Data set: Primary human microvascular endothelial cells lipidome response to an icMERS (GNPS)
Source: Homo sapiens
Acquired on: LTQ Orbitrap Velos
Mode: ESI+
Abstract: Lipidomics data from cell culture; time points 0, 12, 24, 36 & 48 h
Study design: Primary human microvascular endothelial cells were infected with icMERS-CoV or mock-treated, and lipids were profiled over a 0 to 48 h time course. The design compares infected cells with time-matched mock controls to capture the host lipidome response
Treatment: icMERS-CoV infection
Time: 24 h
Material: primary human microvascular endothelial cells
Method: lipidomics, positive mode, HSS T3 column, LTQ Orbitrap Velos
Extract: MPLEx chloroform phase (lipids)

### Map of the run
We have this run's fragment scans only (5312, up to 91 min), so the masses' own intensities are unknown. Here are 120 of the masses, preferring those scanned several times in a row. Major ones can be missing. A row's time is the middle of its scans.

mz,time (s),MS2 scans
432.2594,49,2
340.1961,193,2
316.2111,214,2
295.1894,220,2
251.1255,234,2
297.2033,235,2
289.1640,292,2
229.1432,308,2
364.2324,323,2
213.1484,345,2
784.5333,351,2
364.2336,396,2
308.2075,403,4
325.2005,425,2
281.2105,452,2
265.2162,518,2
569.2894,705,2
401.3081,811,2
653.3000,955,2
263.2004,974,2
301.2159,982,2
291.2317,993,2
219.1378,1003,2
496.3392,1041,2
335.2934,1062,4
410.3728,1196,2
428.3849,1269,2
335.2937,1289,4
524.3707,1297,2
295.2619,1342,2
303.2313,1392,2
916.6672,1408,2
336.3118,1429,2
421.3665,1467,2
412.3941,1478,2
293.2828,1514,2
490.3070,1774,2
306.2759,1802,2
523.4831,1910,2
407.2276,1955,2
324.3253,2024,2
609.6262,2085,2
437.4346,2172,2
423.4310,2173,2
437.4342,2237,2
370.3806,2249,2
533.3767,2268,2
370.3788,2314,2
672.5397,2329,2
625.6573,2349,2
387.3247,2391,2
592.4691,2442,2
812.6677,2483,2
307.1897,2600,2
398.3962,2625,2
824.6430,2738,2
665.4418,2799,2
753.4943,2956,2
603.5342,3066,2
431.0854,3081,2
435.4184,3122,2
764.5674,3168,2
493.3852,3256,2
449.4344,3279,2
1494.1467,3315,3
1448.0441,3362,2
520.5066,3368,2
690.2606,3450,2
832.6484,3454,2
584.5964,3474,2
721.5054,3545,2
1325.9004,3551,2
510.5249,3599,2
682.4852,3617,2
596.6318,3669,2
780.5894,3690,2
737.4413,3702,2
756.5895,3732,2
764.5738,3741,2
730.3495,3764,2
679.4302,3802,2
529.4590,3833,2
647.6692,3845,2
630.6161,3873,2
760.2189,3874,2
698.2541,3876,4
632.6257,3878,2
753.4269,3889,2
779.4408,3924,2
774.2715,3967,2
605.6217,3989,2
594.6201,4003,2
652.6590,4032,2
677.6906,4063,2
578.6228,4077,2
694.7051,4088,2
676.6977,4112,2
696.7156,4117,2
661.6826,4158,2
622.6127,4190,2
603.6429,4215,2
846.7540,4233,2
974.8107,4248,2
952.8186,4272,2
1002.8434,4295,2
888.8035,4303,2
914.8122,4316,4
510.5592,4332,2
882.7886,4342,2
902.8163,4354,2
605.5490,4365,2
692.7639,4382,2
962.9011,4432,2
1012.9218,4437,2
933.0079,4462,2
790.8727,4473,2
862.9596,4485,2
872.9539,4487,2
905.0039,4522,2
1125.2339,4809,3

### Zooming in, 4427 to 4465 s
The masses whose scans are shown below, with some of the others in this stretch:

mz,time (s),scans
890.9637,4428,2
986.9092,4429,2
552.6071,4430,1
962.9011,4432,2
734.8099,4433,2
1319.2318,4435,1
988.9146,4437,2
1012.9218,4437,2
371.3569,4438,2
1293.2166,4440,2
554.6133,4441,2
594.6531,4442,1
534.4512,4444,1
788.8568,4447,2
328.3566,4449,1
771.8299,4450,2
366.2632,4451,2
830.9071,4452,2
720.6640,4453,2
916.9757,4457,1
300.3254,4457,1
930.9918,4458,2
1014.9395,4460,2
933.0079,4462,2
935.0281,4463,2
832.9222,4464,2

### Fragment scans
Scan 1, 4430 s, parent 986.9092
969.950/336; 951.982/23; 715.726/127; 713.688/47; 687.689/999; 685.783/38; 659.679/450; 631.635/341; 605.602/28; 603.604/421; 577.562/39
The ion is C63H120NO6+. Confidence 0.94. Likely class: Glycerolipids.
Assigned peaks:
- m/z 631.635 C43H83O2+

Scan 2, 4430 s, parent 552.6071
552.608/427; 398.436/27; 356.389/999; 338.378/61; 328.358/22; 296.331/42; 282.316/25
The ion is C37H78NO+. Confidence 1.00.
Assigned peaks:
- m/z 296.331 C20H42N+
- m/z 338.378 C23H48N+
- m/z 356.389 C23H50NO+
- m/z 552.608 precursor

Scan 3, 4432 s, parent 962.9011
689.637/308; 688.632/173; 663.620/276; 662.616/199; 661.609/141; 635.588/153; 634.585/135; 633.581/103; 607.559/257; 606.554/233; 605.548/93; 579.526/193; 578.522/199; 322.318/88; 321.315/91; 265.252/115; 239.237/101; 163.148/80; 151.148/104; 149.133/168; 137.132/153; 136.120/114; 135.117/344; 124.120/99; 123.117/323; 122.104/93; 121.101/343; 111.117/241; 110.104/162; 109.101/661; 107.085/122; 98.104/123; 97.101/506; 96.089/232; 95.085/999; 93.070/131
Best ion formula, uncertain: C61H118NO6+.

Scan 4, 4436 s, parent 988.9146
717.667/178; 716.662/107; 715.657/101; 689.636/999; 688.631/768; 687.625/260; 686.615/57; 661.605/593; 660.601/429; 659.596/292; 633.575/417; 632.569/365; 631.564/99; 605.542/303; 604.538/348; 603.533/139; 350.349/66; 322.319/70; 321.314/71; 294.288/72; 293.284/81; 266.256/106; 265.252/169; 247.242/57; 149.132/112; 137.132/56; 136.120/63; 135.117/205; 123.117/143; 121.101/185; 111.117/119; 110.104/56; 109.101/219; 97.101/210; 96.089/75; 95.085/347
Best ion formula, uncertain: C63H120NO6+. What was isolated is the M+2 isotope of that ion.

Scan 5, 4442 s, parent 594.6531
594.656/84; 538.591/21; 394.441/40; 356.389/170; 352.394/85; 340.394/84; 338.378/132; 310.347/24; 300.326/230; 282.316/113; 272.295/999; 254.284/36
The ion is C40H84NO+. Confidence 0.97. Likely class: Organonitrogen compounds.
Assigned peaks:
- m/z 272.295 C17H38NO+
- m/z 282.316 C19H40N+
- m/z 300.326 C19H42NO+
- m/z 338.378 C23H48N+
- m/z 340.394 C23H50N+
- m/z 352.394 C24H50N+
- m/z 356.389 C23H50NO+
- m/z 594.656 precursor

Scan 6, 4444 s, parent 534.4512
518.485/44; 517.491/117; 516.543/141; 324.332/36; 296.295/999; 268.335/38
Best ion formula, uncertain: C33H60NO4+. Confidence 0.74.
Assigned peaks:
- m/z 296.295 C19H38NO+

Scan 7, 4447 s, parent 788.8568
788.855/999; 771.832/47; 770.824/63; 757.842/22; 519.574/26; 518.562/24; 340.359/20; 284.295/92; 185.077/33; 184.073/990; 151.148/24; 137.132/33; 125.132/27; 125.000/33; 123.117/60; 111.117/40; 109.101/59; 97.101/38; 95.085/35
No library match. No confident formula. Fragments with one fitting formula: 123.117 C9H15+, 109.101 C8H13+.

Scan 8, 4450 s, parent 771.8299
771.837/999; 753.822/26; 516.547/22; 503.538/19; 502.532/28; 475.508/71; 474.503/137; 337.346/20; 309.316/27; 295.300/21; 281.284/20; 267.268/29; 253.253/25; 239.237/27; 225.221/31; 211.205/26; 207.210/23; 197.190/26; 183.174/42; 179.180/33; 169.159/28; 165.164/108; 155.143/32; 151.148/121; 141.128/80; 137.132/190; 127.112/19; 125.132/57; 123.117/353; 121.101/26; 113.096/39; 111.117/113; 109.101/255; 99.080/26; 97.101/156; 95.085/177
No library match. No confident formula. Fragments with one fitting formula: 169.159 C11H21O+, 165.164 C12H21+, 155.143 C10H19O+, 151.148 C11H19+, 141.128 C9H17O+, 137.132 C10H17+, 127.112 C8H15O+, 125.132 C9H17+, 123.117 C9H15+, 121.101 C9H13+, 113.096 C7H13O+, 111.117 C8H15+, 109.101 C8H13+, 97.101 C7H13+, 95.085 C7H11+.

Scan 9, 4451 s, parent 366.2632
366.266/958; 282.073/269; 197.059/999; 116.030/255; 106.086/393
Best ion formula, uncertain: C21H36NO4+.

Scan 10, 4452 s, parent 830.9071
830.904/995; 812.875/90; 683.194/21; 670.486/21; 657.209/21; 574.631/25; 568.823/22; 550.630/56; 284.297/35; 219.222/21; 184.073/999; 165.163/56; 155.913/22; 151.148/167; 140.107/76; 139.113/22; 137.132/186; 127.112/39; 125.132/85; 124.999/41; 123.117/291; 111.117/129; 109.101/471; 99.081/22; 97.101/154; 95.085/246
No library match. No confident formula. Fragments with one fitting formula: 165.163 C12H21+, 151.148 C11H19+, 140.107 C8H14NO+, 137.132 C10H17+, 125.132 C9H17+, 123.117 C9H15+, 111.117 C8H15+, 109.101 C8H13+, 97.101 C7H13+, 95.085 C7H11+.

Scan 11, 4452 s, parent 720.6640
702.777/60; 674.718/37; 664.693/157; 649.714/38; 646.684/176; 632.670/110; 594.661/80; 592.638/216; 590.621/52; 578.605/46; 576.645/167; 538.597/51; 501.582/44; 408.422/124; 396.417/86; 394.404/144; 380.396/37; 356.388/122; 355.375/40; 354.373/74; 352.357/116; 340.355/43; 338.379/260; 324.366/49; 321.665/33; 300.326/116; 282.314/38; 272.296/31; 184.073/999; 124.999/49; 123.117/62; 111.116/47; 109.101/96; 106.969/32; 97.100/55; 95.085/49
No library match. No confident formula. Fragments with one fitting formula: 123.117 C9H15+, 109.101 C8H13+, 97.100 C7H13+.

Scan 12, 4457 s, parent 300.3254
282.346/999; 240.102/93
Best ion formula, uncertain: C19H42NO+.

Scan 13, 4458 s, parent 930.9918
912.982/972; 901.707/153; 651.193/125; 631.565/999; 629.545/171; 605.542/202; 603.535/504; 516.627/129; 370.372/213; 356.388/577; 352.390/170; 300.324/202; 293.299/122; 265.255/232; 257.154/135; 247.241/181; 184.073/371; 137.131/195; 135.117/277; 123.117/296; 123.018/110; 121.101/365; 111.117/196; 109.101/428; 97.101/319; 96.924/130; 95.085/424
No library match. No confident formula. Neutral losses: H2O to 912.982. Fragments with one fitting formula: 135.117 C10H15+, 123.117 C9H15+, 123.018 C5H3N2O2+, 121.101 C9H13+, 111.117 C8H15+, 109.101 C8H13+, 97.101 C7H13+, 95.085 C7H11+.

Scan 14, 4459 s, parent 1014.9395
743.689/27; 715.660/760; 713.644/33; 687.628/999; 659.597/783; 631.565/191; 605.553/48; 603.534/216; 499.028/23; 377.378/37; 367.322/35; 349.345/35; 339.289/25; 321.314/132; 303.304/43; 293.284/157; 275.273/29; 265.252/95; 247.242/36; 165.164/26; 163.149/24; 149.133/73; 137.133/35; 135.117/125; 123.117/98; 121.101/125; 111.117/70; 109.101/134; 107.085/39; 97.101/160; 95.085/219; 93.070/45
triacylglycerol; TG 62:3; C65H120O6; [M+NH4]+.
Assigned peaks:
- m/z 93.070 C7H9+
- m/z 95.085 C7H11+
- m/z 97.101 C7H13+
- m/z 109.101 C8H13+
- m/z 111.117 C8H15+
- m/z 121.101 C9H13+
- m/z 123.117 C9H15+
- m/z 135.117 C10H15+
- m/z 149.133 C11H17+
- m/z 265.252 C18H33O+
- m/z 293.284 C20H37O+
- m/z 303.304 C22H39+
- m/z 321.314 C22H41O+
- m/z 603.534 C39H71O4+
- m/z 605.553 C39H73O4+
- m/z 631.565 C41H75O4+
- m/z 659.597 C43H79O4+
- m/z 687.628 C45H83O4+
- m/z 715.660 C47H87O4+

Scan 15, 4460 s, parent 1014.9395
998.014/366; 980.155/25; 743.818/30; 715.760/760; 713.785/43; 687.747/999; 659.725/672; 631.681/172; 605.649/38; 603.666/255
Best ion formula, uncertain: C65H124NO6+. This scan alone may not settle the call.

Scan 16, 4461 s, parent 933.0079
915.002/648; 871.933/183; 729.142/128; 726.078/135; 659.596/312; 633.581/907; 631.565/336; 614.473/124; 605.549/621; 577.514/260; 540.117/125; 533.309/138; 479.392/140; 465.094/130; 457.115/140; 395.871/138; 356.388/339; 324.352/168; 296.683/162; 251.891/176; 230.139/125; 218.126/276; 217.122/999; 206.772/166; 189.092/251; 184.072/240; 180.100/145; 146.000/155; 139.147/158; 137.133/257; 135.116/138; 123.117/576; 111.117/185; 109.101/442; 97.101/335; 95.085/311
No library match. No confident formula. Fragments with one fitting formula: 137.133 C10H17+, 135.116 C10H15+, 123.117 C9H15+, 111.117 C8H15+, 109.101 C8H13+, 97.101 C7H13+, 95.085 C7H11+.

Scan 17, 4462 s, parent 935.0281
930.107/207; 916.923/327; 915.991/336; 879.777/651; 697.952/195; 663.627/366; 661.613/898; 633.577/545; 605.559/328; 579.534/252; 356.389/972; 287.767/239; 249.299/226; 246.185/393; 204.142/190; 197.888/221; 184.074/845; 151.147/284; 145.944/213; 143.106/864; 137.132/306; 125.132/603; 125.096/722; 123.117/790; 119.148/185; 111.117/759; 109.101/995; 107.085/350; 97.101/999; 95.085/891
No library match. No confident formula. Fragments with one fitting formula: 137.132 C10H17+, 125.132 C9H17+, 125.096 C8H13O+, 123.117 C9H15+, 111.117 C8H15+, 109.101 C8H13+, 107.085 C8H11+, 97.101 C7H13+, 95.085 C7H11+.

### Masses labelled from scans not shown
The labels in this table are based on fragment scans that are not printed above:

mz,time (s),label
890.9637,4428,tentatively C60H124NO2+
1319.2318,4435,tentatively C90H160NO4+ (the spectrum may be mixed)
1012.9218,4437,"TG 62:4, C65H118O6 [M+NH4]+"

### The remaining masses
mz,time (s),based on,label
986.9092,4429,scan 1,C63H120NO6+
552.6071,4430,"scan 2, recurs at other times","C37H78NO+ (perhaps background, or a peak's tail)"
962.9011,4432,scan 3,perhaps an isotope peak of C61H118NO6+
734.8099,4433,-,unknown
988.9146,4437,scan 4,perhaps an isotope peak of C63H120NO6+
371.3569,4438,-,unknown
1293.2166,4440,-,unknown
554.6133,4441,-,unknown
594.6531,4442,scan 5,C40H84NO+
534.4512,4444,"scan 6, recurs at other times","tentatively C33H60NO4+ (perhaps background, or a peak's tail)"
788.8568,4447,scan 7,unknown
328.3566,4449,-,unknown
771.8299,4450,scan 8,unknown
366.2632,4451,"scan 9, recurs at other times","tentatively C21H36NO4+ (perhaps background, or a peak's tail)"
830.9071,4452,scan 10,unknown
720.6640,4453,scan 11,unknown
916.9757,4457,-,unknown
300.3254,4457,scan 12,tentatively C19H42NO+
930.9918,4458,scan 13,unknown
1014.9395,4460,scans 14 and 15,"TG 62:3, C65H120O6 [M+NH4]+"
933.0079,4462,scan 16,unknown
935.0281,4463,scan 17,unknown
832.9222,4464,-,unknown